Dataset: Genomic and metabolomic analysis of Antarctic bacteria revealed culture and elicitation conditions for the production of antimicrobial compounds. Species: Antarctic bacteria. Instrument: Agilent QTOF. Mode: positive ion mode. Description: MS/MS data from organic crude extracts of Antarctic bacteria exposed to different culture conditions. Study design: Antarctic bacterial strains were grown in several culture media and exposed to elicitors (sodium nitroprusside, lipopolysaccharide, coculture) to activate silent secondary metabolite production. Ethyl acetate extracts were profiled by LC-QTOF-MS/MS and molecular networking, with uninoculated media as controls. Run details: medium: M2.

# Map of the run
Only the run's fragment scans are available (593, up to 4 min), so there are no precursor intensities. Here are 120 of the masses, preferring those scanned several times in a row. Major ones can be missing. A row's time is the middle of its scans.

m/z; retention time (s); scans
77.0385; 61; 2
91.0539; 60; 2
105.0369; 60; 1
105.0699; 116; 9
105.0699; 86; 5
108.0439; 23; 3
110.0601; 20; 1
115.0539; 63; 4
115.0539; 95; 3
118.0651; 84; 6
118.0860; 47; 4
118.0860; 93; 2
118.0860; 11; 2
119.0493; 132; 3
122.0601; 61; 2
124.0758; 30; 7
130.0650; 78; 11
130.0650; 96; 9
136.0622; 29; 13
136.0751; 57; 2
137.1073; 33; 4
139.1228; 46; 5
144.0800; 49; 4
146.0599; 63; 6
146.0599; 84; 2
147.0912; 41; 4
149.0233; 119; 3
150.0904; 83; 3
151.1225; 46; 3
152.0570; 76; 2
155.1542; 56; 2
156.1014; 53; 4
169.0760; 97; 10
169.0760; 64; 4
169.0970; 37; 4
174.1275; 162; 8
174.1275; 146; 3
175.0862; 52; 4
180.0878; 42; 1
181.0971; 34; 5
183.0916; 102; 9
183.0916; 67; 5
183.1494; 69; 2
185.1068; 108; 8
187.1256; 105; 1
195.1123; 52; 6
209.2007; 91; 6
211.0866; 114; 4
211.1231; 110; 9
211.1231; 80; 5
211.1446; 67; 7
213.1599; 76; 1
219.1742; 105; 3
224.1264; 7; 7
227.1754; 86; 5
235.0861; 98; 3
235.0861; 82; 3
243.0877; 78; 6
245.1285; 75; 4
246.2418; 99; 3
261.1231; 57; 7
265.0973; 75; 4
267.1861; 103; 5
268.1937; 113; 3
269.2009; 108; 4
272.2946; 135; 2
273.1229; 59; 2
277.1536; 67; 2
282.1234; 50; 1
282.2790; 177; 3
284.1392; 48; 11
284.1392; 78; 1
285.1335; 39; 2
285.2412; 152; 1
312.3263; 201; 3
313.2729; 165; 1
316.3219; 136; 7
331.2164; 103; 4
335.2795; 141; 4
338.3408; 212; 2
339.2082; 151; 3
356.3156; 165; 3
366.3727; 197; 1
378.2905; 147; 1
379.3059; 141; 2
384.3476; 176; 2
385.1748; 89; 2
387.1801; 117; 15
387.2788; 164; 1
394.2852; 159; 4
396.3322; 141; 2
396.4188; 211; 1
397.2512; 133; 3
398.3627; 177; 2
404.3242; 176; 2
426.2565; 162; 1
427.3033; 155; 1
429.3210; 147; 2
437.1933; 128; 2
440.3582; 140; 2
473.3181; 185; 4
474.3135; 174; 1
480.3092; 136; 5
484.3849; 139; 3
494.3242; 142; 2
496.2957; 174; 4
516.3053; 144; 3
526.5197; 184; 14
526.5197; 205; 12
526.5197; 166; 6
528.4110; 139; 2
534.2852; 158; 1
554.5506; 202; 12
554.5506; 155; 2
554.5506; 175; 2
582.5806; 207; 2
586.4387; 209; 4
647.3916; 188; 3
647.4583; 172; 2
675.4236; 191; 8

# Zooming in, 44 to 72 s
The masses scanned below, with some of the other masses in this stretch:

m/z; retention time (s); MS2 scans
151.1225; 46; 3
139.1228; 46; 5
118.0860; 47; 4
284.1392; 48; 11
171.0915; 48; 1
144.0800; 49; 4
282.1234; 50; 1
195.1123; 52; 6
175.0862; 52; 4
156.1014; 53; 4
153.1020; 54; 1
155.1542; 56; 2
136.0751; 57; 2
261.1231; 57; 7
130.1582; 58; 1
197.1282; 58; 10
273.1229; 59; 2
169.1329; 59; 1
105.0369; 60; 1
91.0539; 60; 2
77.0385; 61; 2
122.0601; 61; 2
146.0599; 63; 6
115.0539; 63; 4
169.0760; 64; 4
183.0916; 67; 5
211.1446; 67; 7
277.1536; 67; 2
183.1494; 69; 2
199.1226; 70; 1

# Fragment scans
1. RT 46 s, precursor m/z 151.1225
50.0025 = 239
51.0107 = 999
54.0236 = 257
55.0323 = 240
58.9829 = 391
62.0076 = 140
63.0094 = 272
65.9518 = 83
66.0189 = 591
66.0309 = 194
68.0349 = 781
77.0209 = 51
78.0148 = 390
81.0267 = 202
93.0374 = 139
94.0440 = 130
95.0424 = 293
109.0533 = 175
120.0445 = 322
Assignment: The ion is C9H15N2+. This scan alone may not settle the call. Some main peaks are unassigned, so the spectrum may be mixed.

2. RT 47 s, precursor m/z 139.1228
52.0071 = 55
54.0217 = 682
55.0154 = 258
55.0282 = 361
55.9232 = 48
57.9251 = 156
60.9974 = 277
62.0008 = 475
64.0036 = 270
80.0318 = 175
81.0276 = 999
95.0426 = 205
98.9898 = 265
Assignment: Ion formula probably C8H15N2+. This scan alone may not settle the call. Some main peaks are unassigned, so the spectrum may be mixed.

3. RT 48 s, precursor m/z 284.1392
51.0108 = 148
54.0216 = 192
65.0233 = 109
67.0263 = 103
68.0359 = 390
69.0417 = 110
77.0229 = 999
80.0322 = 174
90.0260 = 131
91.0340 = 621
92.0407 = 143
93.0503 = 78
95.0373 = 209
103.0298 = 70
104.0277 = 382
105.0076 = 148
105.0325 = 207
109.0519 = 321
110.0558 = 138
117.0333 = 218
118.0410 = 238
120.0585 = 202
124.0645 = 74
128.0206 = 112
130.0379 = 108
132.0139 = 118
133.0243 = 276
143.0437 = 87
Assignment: C16H18N3O2+; most likely C16H17N3O2 as [M+H]+. No structure assigned. This scan alone may not settle the call.
Peaks:
105.0325 = C7H5O+
117.0333 = C8H5O+
130.0379 = C7H4N3+

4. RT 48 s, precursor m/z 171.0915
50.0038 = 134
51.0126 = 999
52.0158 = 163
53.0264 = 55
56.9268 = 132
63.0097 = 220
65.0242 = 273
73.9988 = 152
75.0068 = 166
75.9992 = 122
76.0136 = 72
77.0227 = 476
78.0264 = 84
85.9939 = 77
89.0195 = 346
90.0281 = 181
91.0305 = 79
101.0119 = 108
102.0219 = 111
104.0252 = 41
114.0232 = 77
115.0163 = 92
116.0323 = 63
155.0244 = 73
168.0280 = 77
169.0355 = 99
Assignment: The ion is C11H11N2+. Another ion of the same compound would help confirm this. Some main peaks are unassigned, so the spectrum may be mixed.

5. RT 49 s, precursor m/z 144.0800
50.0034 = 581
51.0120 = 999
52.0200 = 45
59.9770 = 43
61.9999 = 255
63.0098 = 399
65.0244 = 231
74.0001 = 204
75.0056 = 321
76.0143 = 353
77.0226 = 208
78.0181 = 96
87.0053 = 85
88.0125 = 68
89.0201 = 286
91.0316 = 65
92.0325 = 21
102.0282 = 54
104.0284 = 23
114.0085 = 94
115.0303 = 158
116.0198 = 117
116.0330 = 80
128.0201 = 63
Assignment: The ion is C10H10N+. This scan alone may not settle the call. Some main peaks are unassigned, so the spectrum may be mixed.

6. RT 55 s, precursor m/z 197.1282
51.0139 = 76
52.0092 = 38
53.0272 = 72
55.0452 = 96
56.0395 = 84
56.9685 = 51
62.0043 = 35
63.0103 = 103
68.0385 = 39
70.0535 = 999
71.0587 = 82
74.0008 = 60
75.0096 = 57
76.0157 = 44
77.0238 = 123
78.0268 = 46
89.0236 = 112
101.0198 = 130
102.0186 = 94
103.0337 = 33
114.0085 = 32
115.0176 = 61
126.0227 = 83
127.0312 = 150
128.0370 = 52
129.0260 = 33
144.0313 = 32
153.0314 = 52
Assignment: Ion formula probably C10H17N2O2+. Likely class: Carboxylic acids and derivatives. This scan alone may not settle the call.
Chance of each structure for C10H16N2O2 [M+H]+:
2-(pyrrolidine-1-carbonyl)pyrrolidine-1-carbaldehyde, O=CN1CCCC1C(=O)N1CCCC1, p=13%
other, p=87%

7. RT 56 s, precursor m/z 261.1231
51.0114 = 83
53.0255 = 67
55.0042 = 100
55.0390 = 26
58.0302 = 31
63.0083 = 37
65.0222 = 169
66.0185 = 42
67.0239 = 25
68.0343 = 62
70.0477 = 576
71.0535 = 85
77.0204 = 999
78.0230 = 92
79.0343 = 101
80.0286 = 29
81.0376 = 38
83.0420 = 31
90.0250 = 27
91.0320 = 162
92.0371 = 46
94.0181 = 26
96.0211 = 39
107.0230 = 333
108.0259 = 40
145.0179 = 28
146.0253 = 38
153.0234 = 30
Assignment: The ion is C14H17N2O3+. This scan alone may not settle the call. Some main peaks are unassigned, so the spectrum may be mixed.

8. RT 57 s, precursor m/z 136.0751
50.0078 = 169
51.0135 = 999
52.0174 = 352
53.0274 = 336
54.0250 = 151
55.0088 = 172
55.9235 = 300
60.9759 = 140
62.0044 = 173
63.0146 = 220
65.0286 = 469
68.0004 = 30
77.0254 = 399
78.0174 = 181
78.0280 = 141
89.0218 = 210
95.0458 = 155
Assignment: Ion formula probably C8H10NO+. Some main peaks are unassigned, so the spectrum may be mixed.

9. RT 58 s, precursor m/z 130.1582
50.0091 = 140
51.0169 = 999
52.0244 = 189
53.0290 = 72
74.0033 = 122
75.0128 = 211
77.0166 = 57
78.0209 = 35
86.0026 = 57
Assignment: The ion is C8H20N+. Some main peaks are unassigned, so the spectrum may be mixed.

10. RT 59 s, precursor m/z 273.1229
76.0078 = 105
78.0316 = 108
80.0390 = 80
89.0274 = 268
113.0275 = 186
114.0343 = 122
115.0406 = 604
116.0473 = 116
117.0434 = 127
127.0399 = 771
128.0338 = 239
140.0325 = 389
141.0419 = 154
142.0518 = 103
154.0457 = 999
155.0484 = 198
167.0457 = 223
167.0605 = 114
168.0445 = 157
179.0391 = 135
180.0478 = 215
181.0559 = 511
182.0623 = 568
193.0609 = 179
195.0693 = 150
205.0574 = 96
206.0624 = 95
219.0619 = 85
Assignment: The ion is C15H17N2O3+. This scan alone may not settle the call.

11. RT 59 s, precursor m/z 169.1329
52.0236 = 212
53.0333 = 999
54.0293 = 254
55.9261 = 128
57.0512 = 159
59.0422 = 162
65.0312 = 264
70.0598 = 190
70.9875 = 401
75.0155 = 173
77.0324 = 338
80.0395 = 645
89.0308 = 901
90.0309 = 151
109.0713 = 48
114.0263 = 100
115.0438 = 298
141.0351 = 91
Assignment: Ion formula probably C9H17N2O+. Another ion of the same compound would help confirm this. Some main peaks are unassigned, so the spectrum may be mixed.

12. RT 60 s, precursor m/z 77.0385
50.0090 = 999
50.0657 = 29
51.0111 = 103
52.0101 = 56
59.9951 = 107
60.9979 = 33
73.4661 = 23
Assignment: Ion formula probably C6H5+. Another ion of the same compound would help confirm this. Some main peaks are unassigned, so the spectrum may be mixed.

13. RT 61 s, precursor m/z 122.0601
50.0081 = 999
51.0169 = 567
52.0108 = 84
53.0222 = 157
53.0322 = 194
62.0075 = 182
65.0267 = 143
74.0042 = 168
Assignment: The ion is C7H8NO+. This scan alone may not settle the call. Some main peaks are unassigned, so the spectrum may be mixed.

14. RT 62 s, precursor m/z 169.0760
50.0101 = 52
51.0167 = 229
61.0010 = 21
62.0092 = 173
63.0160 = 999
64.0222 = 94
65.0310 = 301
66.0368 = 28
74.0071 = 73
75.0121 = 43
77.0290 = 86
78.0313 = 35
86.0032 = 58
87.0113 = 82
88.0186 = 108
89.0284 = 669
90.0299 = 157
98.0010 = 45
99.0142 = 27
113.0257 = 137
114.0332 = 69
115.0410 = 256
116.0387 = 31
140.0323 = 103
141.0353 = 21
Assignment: The ion is C11H9N2+. This scan alone may not settle the call. Some main peaks are unassigned, so the spectrum may be mixed.

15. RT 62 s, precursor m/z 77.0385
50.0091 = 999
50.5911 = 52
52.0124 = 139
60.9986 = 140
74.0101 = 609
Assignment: The ion is C6H5+. Possibly formed in the source. Some main peaks are unassigned, so the spectrum may be mixed.

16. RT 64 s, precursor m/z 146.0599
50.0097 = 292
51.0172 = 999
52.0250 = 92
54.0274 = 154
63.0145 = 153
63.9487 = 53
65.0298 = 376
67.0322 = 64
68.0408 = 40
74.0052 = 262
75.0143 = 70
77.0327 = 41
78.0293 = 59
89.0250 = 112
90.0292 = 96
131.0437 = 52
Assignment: The ion is C9H8NO+. Some main peaks are unassigned, so the spectrum may be mixed.

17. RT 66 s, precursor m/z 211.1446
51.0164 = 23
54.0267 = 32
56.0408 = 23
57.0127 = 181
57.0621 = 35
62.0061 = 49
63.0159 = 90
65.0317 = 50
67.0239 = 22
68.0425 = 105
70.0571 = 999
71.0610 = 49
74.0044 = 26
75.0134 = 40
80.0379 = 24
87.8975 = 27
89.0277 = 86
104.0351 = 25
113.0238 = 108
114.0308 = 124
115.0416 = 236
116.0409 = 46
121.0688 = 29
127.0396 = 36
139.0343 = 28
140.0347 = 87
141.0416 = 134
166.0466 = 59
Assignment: Ion formula probably C11H19N2O2+. This scan alone may not settle the call. Some main peaks are unassigned, so the spectrum may be mixed.

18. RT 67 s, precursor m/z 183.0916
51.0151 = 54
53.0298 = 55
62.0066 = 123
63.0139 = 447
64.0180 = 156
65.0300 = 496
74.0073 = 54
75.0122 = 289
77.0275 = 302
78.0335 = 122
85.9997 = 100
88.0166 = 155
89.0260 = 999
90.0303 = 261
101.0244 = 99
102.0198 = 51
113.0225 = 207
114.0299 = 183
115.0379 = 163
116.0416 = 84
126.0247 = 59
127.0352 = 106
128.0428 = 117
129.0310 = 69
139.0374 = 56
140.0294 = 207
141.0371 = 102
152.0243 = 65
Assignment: Ion formula probably C12H11N2+. This scan alone may not settle the call. Some main peaks are unassigned, so the spectrum may be mixed.

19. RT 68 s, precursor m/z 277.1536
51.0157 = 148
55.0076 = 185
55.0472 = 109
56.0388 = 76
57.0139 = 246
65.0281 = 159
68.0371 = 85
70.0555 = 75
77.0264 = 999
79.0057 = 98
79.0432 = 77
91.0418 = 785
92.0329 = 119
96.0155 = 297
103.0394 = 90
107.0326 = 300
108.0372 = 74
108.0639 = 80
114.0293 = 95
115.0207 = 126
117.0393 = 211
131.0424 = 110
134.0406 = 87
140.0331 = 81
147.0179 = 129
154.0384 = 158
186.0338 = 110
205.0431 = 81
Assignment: C15H21N2O3+; most likely C15H20N2O3 as [M+H]+. No structure assigned. Likely class: Carboxylic acids and derivatives. This scan alone may not settle the call.
Peaks:
92.0329 = C2H6NO3+
103.0394 = C4H7O3+
108.0639 = C3H10NO3+
140.0331 = C6H6NO3+
Chance of each structure for C15H20N2O3 [M+H]+:
Cyclo(Tyr-Leu), CC(C)CC1NC(=O)C(Cc2ccc(O)cc2)NC1=O, p=22%
other, p=78%

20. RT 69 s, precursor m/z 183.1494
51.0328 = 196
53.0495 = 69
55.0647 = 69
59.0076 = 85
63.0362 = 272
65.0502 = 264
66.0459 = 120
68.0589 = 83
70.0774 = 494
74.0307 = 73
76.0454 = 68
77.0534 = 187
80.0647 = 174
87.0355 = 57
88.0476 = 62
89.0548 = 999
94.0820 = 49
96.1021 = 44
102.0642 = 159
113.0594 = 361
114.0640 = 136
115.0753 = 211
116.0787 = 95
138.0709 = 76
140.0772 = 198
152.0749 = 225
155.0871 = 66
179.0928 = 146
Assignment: Ion formula probably C10H19N2O+. This scan alone may not settle the call. Some main peaks are unassigned, so the spectrum may be mixed.

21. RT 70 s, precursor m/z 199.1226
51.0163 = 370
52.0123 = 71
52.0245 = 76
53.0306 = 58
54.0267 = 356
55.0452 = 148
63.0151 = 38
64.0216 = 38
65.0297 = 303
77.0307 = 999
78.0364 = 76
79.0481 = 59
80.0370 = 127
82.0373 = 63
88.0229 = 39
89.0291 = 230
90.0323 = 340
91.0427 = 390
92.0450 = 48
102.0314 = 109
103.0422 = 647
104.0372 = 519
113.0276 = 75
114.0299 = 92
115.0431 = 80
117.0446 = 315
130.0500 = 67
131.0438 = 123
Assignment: The ion is C13H15N2+. This scan alone may not settle the call. Some main peaks are unassigned, so the spectrum may be mixed.

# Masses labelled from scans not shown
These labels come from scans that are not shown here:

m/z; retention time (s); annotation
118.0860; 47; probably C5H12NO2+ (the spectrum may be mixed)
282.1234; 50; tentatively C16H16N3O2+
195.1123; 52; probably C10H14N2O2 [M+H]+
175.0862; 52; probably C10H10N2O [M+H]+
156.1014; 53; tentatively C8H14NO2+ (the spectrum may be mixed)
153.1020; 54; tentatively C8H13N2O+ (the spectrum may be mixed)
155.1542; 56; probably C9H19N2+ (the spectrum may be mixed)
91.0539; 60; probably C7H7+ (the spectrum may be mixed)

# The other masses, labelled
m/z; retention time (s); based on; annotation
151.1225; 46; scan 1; probably C9H15N2+ (the spectrum may be mixed)
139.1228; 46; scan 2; tentatively C8H15N2+ (the spectrum may be mixed)
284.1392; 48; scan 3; probably C16H17N3O2 [M+H]+
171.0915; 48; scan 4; probably C11H11N2+ (the spectrum may be mixed)
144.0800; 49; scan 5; probably C10H10N+ (the spectrum may be mixed)
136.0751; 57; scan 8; tentatively C8H10NO+ (the spectrum may be mixed)
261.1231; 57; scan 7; probably C14H17N2O3+ (the spectrum may be mixed)
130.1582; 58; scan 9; probably C8H20N+ (the spectrum may be mixed)
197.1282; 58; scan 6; tentatively C10H17N2O2+
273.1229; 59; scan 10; probably C15H17N2O3+
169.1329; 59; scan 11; tentatively C9H17N2O+ (the spectrum may be mixed)
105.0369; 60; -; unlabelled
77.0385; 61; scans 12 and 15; tentatively C6H5+ (the spectrum may be mixed)
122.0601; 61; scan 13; probably C7H8NO+ (the spectrum may be mixed)
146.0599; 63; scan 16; probably C9H8NO+ (the spectrum may be mixed)
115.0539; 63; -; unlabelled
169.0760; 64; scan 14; probably C11H9N2+ (the spectrum may be mixed)
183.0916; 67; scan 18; tentatively C12H11N2+ (the spectrum may be mixed)
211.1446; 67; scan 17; tentatively C11H19N2O2+ (the spectrum may be mixed)
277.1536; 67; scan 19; probably C15H20N2O3 [M+H]+
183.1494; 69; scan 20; tentatively C10H19N2O+ (the spectrum may be mixed)
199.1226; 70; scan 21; probably C13H15N2+ (the spectrum may be mixed)